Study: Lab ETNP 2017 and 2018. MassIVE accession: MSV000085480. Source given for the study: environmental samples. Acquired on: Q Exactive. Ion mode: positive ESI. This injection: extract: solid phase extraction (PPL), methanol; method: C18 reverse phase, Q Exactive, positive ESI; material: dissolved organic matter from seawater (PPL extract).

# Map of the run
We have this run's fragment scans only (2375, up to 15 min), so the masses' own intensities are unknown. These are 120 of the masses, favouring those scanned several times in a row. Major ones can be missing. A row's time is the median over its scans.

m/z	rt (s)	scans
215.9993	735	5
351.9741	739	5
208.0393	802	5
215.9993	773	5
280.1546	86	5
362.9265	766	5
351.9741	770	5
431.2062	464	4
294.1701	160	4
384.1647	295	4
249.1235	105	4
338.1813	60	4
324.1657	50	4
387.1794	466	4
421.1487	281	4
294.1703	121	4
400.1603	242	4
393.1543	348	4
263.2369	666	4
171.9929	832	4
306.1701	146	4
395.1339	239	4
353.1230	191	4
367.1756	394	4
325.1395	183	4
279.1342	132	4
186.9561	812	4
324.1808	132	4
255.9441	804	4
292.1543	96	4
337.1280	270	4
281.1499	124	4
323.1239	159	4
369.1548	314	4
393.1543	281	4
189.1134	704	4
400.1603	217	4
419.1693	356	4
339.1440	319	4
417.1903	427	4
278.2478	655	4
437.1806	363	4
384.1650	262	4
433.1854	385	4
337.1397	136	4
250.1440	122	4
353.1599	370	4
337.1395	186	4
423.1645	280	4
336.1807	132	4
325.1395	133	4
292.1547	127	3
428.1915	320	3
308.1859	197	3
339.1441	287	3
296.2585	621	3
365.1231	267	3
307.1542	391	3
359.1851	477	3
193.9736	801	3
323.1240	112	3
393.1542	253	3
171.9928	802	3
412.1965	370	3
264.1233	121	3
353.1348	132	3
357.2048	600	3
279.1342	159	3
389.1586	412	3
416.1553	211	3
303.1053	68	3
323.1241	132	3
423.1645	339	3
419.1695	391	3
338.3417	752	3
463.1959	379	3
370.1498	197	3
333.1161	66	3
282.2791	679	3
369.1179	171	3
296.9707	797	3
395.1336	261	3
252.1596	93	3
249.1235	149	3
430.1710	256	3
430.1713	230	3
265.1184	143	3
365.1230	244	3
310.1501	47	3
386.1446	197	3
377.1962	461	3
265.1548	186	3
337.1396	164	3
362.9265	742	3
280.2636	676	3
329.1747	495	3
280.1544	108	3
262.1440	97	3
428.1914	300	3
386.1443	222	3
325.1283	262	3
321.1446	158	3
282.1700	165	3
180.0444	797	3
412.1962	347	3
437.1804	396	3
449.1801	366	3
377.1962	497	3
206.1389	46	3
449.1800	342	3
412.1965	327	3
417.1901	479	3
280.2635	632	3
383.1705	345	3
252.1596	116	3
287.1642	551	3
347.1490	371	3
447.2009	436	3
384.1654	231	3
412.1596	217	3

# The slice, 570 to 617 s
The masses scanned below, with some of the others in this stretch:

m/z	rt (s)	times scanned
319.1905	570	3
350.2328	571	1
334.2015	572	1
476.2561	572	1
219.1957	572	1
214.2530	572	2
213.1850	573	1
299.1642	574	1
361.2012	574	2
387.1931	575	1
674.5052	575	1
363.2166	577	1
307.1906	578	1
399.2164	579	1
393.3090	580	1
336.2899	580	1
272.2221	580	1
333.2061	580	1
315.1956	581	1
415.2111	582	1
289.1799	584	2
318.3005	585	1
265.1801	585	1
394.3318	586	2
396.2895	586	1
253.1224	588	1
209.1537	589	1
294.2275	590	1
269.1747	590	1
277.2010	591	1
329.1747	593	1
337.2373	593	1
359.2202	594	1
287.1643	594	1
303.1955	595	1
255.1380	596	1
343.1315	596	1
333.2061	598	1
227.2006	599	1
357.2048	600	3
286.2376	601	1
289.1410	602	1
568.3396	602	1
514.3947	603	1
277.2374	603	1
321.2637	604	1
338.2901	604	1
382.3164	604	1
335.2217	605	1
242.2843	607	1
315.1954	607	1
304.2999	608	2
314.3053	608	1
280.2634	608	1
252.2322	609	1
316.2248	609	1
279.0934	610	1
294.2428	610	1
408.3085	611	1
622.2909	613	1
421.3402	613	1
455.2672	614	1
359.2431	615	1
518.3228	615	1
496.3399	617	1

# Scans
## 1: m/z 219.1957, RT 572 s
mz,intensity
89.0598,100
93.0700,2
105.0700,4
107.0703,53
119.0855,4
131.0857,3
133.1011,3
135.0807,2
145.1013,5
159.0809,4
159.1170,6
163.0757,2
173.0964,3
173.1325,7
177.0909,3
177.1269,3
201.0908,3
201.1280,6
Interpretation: Likely formula C12H26O3 ([M+H]+, ion C12H27O3+). Confidence 0.97.
Fragment ions:
- 107.0703: C4H11O3+

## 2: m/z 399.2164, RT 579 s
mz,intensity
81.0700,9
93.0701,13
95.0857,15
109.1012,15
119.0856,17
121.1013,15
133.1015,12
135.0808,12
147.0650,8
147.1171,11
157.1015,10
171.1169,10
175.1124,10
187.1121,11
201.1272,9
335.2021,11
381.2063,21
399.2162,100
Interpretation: The ion is C24H31O5+. Confidence 0.99.
Fragment ions:
- 399.2162: precursor
- 381.2063: C24H29O4+ (H2O lost)
- 335.2021: C23H27O2+ (CH2O2 + H2O lost)
- 201.1272: C14H17O+
- 187.1121: C13H15O+
- 175.1124: C12H15O+
- 171.1169: C13H15+
- 157.1015: C12H13+
- 147.1171: C11H15+
- 147.0650: C6H11O4+
- 135.0808: C9H11O+
- 133.1015: C10H13+
- 121.1013: C9H13+
- 119.0856: C9H11+
- 109.1012: C8H13+
- 95.0857: C7H11+
- 93.0701: C7H9+
- 81.0700: C6H9+

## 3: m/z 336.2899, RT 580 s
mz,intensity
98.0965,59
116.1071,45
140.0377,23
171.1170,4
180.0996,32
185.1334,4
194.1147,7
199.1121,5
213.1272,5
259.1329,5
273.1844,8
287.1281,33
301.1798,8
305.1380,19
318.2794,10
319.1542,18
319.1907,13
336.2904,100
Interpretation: The ion is C21H38NO2+.

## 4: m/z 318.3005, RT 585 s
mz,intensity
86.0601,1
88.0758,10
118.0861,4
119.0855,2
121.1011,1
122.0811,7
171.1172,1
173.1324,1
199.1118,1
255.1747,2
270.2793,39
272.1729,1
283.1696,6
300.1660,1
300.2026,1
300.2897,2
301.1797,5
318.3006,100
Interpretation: The ion is C18H40NO3+. Confidence 0.95.
Fragment ions:
- 318.3006: precursor
- 300.2897: C18H38NO2+ (H2O lost)
- 270.2793: C17H36NO+ (CH4O2 lost)
- 122.0811: C4H12NO3+
- 119.0855: C9H11+
- 118.0861: C5H12NO2+
- 88.0758: C4H10NO+

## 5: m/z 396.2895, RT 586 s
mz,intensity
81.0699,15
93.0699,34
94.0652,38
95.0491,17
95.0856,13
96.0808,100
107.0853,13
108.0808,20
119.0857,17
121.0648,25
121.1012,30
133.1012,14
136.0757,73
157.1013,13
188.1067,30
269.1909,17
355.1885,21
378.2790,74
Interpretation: The ion is C26H38NO2+. Confidence 0.99.
Fragment ions:
- 378.2790: C26H36NO+ (H2O lost)
- 269.1909: C19H25O+
- 188.1067: C12H14NO+
- 157.1013: C12H13+
- 136.0757: C8H10NO+
- 133.1012: C10H13+
- 121.1012: C9H13+
- 121.0648: C8H9O+
- 119.0857: C9H11+
- 108.0808: C7H10N+
- 107.0853: C8H11+
- 96.0808: C6H10N+
- 95.0856: C7H11+
- 95.0491: C6H7O+
- 94.0652: C6H8N+
- 93.0699: C7H9+
- 81.0699: C6H9+

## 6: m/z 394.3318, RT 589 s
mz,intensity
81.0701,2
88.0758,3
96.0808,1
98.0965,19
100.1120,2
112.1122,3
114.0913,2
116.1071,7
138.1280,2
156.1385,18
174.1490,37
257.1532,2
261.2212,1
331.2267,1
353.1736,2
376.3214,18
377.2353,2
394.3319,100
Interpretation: Likely formula C24H43NO3 ([M+H]+, ion C24H44NO3+). Confidence 0.90.
Fragment ions:
- 394.3319: precursor
- 376.3214: C24H42NO2+ (H2O lost)
- 174.1490: C9H20NO2+
- 156.1385: C9H18NO+
- 138.1280: C9H16N+
- 116.1071: C6H14NO+
- 114.0913: C6H12NO+
- 112.1122: C7H14N+
- 100.1120: C6H14N+
- 98.0965: C6H12N+
- 96.0808: C6H10N+
- 88.0758: C4H10NO+
- 81.0701: C6H9+

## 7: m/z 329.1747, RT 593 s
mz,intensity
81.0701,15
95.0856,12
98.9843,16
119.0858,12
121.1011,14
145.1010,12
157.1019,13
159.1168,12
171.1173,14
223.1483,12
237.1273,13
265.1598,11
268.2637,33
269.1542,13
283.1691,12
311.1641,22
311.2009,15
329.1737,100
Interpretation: The ion is C20H25O4+. Confidence 1.00.
Fragment ions:
- 329.1737: precursor
- 311.1641: C20H23O3+ (H2O lost)
- 283.1691: C19H23O2+ (CH2O2 lost)
- 269.1542: C18H21O2+ (C2H4O2 lost)
- 265.1598: C19H21O+ (CH2O2 + H2O lost)
- 237.1273: C17H17O+ (C3H8O3 lost)
- 223.1483: C17H19+
- 171.1173: C13H15+
- 159.1168: C12H15+
- 157.1019: C12H13+
- 145.1010: C11H13+
- 121.1011: C9H13+
- 119.0858: C9H11+
- 95.0856: C7H11+
- 81.0701: C6H9+

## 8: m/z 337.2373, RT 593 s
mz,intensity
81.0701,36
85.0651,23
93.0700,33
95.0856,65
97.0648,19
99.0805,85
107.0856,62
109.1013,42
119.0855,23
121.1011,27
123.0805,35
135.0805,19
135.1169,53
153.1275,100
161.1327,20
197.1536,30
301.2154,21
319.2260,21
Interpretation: The ion is C20H33O4+. Confidence 1.00.
Fragment ions:
- 319.2260: C20H31O3+ (H2O lost)
- 301.2154: C20H29O2+ (2 H2O lost)
- 197.1536: C12H21O2+
- 161.1327: C12H17+
- 153.1275: C10H17O+
- 135.1169: C10H15+
- 135.0805: C9H11O+
- 123.0805: C8H11O+
- 121.1011: C9H13+
- 119.0855: C9H11+
- 109.1013: C8H13+
- 107.0856: C8H11+
- 99.0805: C6H11O+
- 97.0648: C6H9O+
- 95.0856: C7H11+
- 93.0700: C7H9+
- 85.0651: C5H9O+
- 81.0701: C6H9+

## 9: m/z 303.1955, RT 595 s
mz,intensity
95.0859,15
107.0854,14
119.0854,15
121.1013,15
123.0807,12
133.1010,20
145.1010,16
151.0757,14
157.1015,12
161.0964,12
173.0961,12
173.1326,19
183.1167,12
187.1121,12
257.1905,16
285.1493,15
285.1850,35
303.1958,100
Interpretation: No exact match. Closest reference: parthenolide, C=C1C(=O)OC2C1CCC(C)=CCCC1(C)OC21 ([M+H]+ 249.1485), shifted by +54.0470 (+C4H6). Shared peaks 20, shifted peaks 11. Likely C19H26O3, observed as [M+H]+. The scaffold is a hypothesis.
Fragment ions:
- 303.1958: precursor
- 285.1850: C19H25O2+ (H2O lost)
- 257.1905: C18H25O+ (CH2O2 lost)
- 187.1121: C13H15O+
- 183.1167: C14H15+
- 173.1326: C13H17+
- 173.0961: C12H13O+
- 161.0964: C11H13O+
- 157.1015: C12H13+
- 151.0757: C9H11O2+
- 145.1010: C11H13+
- 133.1010: C10H13+
- 123.0807: C8H11O+
- 121.1013: C9H13+
- 119.0854: C9H11+
- 107.0854: C8H11+
- 95.0859: C7H11+

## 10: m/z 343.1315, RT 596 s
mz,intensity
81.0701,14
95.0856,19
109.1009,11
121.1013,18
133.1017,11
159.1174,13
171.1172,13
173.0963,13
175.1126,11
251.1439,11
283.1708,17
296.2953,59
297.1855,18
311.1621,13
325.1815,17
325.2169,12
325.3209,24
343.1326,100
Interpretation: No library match. No confident formula. Low-mass fragments fit 171.1172 C13H15+, 159.1174 C12H15+, 133.1017 C10H13+, 121.1013 C9H13+, 109.1009 C8H13+, 95.0856 C7H11+, 81.0701 C6H9+.

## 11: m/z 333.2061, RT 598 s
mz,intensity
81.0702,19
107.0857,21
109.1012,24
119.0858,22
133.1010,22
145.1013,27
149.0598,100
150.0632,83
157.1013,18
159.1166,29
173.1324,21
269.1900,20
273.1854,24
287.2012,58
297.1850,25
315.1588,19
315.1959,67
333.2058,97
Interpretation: Likely formula C20H28O4 ([M+H]+, ion C20H29O4+). Confidence 0.84.
Fragment ions:
- 333.2058: precursor
- 315.1959: C20H27O3+ (H2O lost)
- 297.1850: C20H25O2+ (2 H2O lost)
- 287.2012: C19H27O2+ (CH2O2 lost)
- 273.1854: C18H25O2+ (C2H4O2 lost)
- 269.1900: C19H25O+ (CH2O2 + H2O lost)
- 173.1324: C13H17+
- 159.1166: C12H15+
- 157.1013: C12H13+
- 149.0598: C9H9O2+
- 145.1013: C11H13+
- 133.1010: C10H13+
- 119.0858: C9H11+
- 109.1012: C8H13+
- 107.0857: C8H11+
- 81.0702: C6H9+

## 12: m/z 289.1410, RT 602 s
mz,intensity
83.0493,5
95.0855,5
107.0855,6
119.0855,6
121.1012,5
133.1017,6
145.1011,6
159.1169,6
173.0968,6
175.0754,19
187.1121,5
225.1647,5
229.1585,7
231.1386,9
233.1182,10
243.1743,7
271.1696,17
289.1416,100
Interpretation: Likely formula C15H22O4 ([M+Na]+, ion C15H22NaO4+). Confidence 0.87.
Fragment ions:
- 289.1416: precursor
- 233.1182: C14H17O3+
- 231.1386: C15H19O2+
- 187.1121: C13H15O+
- 175.0754: C11H11O2+
- 173.0968: C12H13O+
- 159.1169: C12H15+
- 145.1011: C11H13+
- 133.1017: C10H13+
- 121.1012: C9H13+
- 119.0855: C9H11+
- 107.0855: C8H11+
- 95.0855: C7H11+
- 83.0493: C5H7O+

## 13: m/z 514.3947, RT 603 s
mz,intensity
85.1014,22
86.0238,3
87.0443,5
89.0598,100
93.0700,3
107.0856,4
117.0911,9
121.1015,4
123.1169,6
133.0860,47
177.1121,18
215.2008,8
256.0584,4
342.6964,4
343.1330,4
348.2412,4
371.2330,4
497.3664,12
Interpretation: Tentatively CCCCCCCCCOCCOCCOCCOCCOCCOCCOCCOCCO (C25H52O9, [M+NH4]+). Confidence 0.63.
Fragment ions:
- 215.2008: C13H27O2+
- 177.1121: C8H17O4+
- 133.0860: C6H13O3+
- 123.1169: C9H15+
- 117.0911: C6H13O2+
- 89.0598: C4H9O2+
- 87.0443: C4H7O2+
- 85.1014: C6H13+
Possible structures for C25H52O9 [M+NH4]+ (probability):
- 0.63 CCCCCCCCCOCCOCCOCCOCCOCCOCCOCCOCCO
- 0.37 not listed

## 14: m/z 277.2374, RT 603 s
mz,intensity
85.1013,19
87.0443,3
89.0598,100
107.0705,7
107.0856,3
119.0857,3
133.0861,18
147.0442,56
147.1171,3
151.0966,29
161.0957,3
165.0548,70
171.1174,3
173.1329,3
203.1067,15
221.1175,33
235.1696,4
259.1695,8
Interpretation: Tentatively 2-[2-(2-nonoxyethoxy)ethoxy]ethanol, CCCCCCCCCOCCOCCOCCO (C15H32O4, [M+H]+).

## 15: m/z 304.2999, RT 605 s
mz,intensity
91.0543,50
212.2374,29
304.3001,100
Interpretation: Benzododecinium, CCCCCCCCCCCC[N+](C)(C)Cc1ccccc1 or a close isomer (C21H38N, [M]+). Confidence 0.97. Class: Benzene and substituted derivatives.
Fragment ions:
- 304.3001: precursor
- 212.2374: C14H30N+ (C7H8 lost)
- 91.0543: C7H7+

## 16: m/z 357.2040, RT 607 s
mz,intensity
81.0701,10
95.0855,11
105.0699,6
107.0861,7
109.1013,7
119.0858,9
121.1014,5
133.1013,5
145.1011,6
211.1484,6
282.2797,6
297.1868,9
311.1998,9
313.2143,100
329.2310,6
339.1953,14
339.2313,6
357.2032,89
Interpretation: Best ion formula, uncertain: C20H30NaO4+. Confidence 0.75.
Fragment ions:
- 357.2032: precursor
- 313.2143: C19H30NaO2+ (CO2 lost)
- 211.1484: C16H19+
- 145.1011: C11H13+
- 133.1013: C10H13+
- 121.1014: C9H13+
- 119.0858: C9H11+
- 109.1013: C8H13+
- 107.0861: C8H11+
- 105.0699: C8H9+
- 95.0855: C7H11+
- 81.0701: C6H9+

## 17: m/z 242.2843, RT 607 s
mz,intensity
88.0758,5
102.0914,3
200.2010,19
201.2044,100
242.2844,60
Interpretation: The ion is C16H36N+. Some main peaks are unassigned, so the spectrum may be mixed.

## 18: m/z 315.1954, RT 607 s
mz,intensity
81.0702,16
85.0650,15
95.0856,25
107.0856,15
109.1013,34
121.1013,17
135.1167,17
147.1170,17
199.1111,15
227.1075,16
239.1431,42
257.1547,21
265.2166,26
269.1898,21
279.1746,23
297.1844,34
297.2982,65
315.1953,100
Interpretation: The ion is C20H27O3+. Confidence 1.00.
Fragment ions:
- 315.1953: precursor
- 297.1844: C20H25O2+ (H2O lost)
- 279.1746: C20H23O+ (2 H2O lost)
- 269.1898: C19H25O+ (CH2O2 lost)
- 257.1547: C17H21O2+ (C3H6O lost)
- 239.1431: C17H19O+ (C3H8O2 lost)
- 227.1075: C15H15O2+ (C5H12O lost)
- 199.1111: C14H15O+
- 147.1170: C11H15+
- 135.1167: C10H15+
- 121.1013: C9H13+
- 109.1013: C8H13+
- 107.0856: C8H11+
- 95.0856: C7H11+
- 85.0650: C5H9O+
- 81.0702: C6H9+

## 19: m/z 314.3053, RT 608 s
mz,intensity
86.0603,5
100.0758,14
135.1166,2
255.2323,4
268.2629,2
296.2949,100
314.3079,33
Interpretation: Likely formula C19H39NO2 ([M+H]+, ion C19H40NO2+). Confidence 0.88.
Fragment ions:
- 314.3079: precursor
- 296.2949: C19H38NO+ (H2O lost)
- 255.2323: C16H31O2+ (C3H9N lost)
- 100.0758: C5H10NO+
- 86.0603: C4H8NO+

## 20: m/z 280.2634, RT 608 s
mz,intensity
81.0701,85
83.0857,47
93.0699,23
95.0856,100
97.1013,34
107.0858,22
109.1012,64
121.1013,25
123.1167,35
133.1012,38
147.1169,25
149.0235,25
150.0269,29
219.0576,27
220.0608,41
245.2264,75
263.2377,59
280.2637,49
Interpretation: Likely the lipid FA 18:2 amide (C18H33NO, [M+H]+). Confidence 0.77.
Fragment ions:
- 280.2637: precursor
- 263.2377: C18H31O+ (NH3 lost)
- 245.2264: C18H29+ (H2O + NH3 lost)
- 147.1169: C11H15+
- 133.1012: C10H13+
- 123.1167: C9H15+
- 121.1013: C9H13+
- 109.1012: C8H13+
- 107.0858: C8H11+
- 97.1013: C7H13+
- 95.0856: C7H11+
- 93.0699: C7H9+
- 83.0857: C6H11+
- 81.0701: C6H9+

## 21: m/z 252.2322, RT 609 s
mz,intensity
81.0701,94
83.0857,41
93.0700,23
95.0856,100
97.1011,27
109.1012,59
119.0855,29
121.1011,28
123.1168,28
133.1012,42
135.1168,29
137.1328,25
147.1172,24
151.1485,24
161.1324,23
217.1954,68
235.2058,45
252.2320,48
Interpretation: Tentatively the lipid FA 16:2 amide (C16H29NO, [M+H]+). Confidence 0.53.
Fragment ions:
- 252.2320: precursor
- 235.2058: C16H27O+ (NH3 lost)
- 217.1954: C16H25+ (H2O + NH3 lost)
- 151.1485: C11H19+
- 137.1328: C10H17+
- 135.1168: C10H15+
- 133.1012: C10H13+
- 123.1168: C9H15+
- 121.1011: C9H13+
- 119.0855: C9H11+
- 109.1012: C8H13+
- 97.1011: C7H13+
- 95.0856: C7H11+
- 93.0700: C7H9+
- 83.0857: C6H11+
- 81.0701: C6H9+

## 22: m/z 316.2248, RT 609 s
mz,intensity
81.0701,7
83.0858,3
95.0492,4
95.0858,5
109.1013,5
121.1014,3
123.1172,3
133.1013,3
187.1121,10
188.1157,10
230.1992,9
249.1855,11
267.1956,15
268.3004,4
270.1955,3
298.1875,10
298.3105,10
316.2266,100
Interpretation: The ion is C18H31NNaO2+. This ion alone may not settle the call. Confidence 0.97.
Fragment ions:
- 316.2266: precursor
- 270.1955: C17H27NaO+•
- 249.1855: C16H25O2+ (C2H6NNa lost)
- 133.1013: C10H13+
- 123.1172: C9H15+
- 121.1014: C9H13+
- 109.1013: C8H13+
- 95.0858: C7H11+
- 95.0492: C6H7O+
- 83.0858: C6H11+
- 81.0701: C6H9+

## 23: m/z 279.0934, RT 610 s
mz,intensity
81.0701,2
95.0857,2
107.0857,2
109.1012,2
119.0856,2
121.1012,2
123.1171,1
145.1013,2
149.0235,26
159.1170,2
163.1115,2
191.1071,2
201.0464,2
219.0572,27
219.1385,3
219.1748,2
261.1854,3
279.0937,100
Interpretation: The ion is C18H16OP+. A better scan would help confirm this.

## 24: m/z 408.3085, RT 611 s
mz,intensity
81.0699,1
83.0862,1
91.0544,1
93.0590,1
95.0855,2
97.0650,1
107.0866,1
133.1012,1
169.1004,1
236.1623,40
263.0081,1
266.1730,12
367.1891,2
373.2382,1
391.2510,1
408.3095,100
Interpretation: Best ion formula, uncertain: C22H43NNaO4+. A better scan would help confirm this. Confidence 0.72.
Fragment ions:
- 408.3095: precursor
- 266.1730: C13H25NNaO3+
- 236.1623: C12H23NNaO2+
- 95.0855: C7H11+

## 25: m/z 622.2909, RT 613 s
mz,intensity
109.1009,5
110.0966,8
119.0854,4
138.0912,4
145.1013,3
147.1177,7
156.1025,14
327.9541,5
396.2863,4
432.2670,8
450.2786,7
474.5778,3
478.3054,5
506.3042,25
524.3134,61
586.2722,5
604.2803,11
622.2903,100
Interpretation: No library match. No confident formula. Mass differences fit H2O to 604.2803, H3PO4 to 524.3134. Low-mass fragments fit 156.1025 C8H14NO2+, 145.1013 C11H13+, 138.0912 C8H12NO+, 119.0854 C9H11+, 110.0966 C7H12N+, 109.1009 C8H13+.

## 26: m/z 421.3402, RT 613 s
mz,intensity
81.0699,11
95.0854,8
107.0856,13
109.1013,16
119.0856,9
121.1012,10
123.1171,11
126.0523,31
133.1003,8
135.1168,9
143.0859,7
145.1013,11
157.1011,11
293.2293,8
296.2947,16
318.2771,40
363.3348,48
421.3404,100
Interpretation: Likely formula C23H46N2O3 ([M+Na]+, ion C23H46N2NaO3+). Confidence 0.90. Class: Carboxylic acids and derivatives.
Fragment ions:
- 421.3404: precursor
- 363.3348: C21H44N2NaO+ (C2H2O2 lost)
- 318.2771: C19H37NNaO+
- 296.2947: C19H38NO+
- 157.1011: C12H13+
- 145.1013: C11H13+
- 143.0859: C11H11+
- 135.1168: C10H15+
- 133.1003: C10H13+
- 126.0523: C4H9NNaO2+
- 123.1171: C9H15+
- 121.1012: C9H13+
- 119.0856: C9H11+
- 109.1013: C8H13+
- 107.0856: C8H11+
- 95.0854: C7H11+
- 81.0699: C6H9+
Possible structures for C23H46N2O3 [M+Na]+ (probability):
- 0.50 pendecamaine, CCCCCCCCCCCCCCCC(=O)NCCC[N+](C)(C)CC(=O)[O-]
- 0.50 not listed

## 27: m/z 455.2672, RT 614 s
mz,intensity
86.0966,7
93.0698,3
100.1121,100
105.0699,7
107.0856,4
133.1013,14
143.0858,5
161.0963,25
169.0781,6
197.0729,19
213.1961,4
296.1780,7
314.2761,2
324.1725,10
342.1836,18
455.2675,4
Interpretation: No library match. No confident formula. Low-mass fragments fit 133.1013 C10H13+, 105.0699 C8H9+, 100.1121 C6H14N+, 86.0966 C5H12N+.

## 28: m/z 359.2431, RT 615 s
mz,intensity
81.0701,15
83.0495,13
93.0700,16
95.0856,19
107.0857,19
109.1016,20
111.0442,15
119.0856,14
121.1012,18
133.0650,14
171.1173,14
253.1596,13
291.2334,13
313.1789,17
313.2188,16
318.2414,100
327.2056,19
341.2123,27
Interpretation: Likely formula C19H34O6 ([M+H]+, ion C19H35O6+). Confidence 0.88. Class: Fatty Acyls. A better scan would help confirm this.
Fragment ions:
- 171.1173: C13H15+
- 133.0650: C9H9O+
- 121.1012: C9H13+
- 119.0856: C9H11+
- 111.0442: C6H7O2+
- 109.1016: C8H13+
- 107.0857: C8H11+
- 95.0856: C7H11+
- 93.0700: C7H9+
- 83.0495: C5H7O+
- 81.0701: C6H9+

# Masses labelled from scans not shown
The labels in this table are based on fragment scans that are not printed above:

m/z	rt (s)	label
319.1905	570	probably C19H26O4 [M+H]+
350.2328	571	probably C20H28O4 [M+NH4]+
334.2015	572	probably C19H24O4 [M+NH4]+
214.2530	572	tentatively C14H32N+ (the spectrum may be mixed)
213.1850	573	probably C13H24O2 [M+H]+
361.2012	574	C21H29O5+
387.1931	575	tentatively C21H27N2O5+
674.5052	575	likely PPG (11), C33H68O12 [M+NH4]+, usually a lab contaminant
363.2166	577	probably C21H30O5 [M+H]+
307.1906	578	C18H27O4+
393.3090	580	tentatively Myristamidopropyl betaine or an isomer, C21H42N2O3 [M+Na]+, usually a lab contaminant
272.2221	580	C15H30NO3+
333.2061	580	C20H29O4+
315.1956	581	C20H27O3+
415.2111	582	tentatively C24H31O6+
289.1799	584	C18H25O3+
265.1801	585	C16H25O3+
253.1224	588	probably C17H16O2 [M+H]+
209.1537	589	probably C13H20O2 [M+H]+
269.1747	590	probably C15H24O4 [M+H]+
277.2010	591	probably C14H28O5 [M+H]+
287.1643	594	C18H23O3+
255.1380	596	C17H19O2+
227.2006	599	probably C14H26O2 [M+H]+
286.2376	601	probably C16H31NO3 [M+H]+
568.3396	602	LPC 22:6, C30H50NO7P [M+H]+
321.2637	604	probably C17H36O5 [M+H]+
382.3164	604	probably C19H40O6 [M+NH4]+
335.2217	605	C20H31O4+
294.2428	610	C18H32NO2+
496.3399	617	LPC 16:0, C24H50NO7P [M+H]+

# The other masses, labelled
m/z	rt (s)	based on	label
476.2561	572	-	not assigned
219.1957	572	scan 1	probably C12H26O3 [M+H]+
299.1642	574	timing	probably [M+H-H2O]+ of the molecule that gives 334.2015 (C19H24O4)
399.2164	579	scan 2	C24H31O5+
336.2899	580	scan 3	probably C21H38NO2+
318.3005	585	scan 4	C18H40NO3+
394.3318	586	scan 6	probably C24H43NO3 [M+H]+
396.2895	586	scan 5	C26H38NO2+
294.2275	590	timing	probably [M+NH4]+ of the molecule that gives 277.2010 (C14H28O5)
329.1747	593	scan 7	C20H25O4+
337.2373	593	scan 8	C20H33O4+
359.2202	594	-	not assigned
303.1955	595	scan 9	probably C19H26O3 [M+H]+
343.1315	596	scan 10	not assigned
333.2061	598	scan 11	probably C20H28O4 [M+H]+
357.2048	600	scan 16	tentatively C20H30NaO4+
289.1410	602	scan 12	probably C15H22O4 [M+Na]+
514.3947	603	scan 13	tentatively CCCCCCCCCOCCOCCOCCOCCOCCOCCOCCOCCO, C25H52O9 [M+NH4]+, usually a lab contaminant
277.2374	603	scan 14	tentatively 2-[2-(2-nonoxyethoxy)ethoxy]ethanol, C15H32O4 [M+H]+, usually a lab contaminant
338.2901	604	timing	probably [M+NH4]+ of the molecule that gives 321.2637 (C17H36O5)
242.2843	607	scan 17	probably C16H36N+ (the spectrum may be mixed)
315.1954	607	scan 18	C20H27O3+
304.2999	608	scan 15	Benzododecinium or an isomer, C21H38N [M]+, usually a lab contaminant
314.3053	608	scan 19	probably C19H39NO2 [M+H]+
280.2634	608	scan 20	likely FA 18:2 amide, C18H33NO [M+H]+
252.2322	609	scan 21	tentatively FA 16:2 amide, C16H29NO [M+H]+
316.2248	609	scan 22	probably C18H31NNaO2+
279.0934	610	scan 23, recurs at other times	probably C18H16OP+ (perhaps background, or a peak's tail)
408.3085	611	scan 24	tentatively C22H43NNaO4+
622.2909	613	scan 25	not assigned
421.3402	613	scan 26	probably C23H46N2O3 [M+Na]+
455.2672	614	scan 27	not assigned
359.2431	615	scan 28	probably C19H34O6 [M+H]+
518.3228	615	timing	probably [M+Na]+ of the molecule that gives 496.3399 (LPC 16:0)

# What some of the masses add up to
- At 572 s, 2 masses probably come from one molecule, C19H24O4: 334.2015 [M+NH4]+ and 299.1642 [M+H-H2O]+.
- At 591 s, 2 masses probably come from one molecule, C14H28O5: 277.2010 [M+H]+ and 294.2275 [M+NH4]+.
- At 604 s, 2 masses probably come from one molecule, C17H36O5: 321.2637 [M+H]+ and 338.2901 [M+NH4]+.
- At 617 s, 2 masses probably come from one molecule, LPC 16:0 (C24H50NO7P): 496.3399 [M+H]+ and 518.3228 [M+Na]+.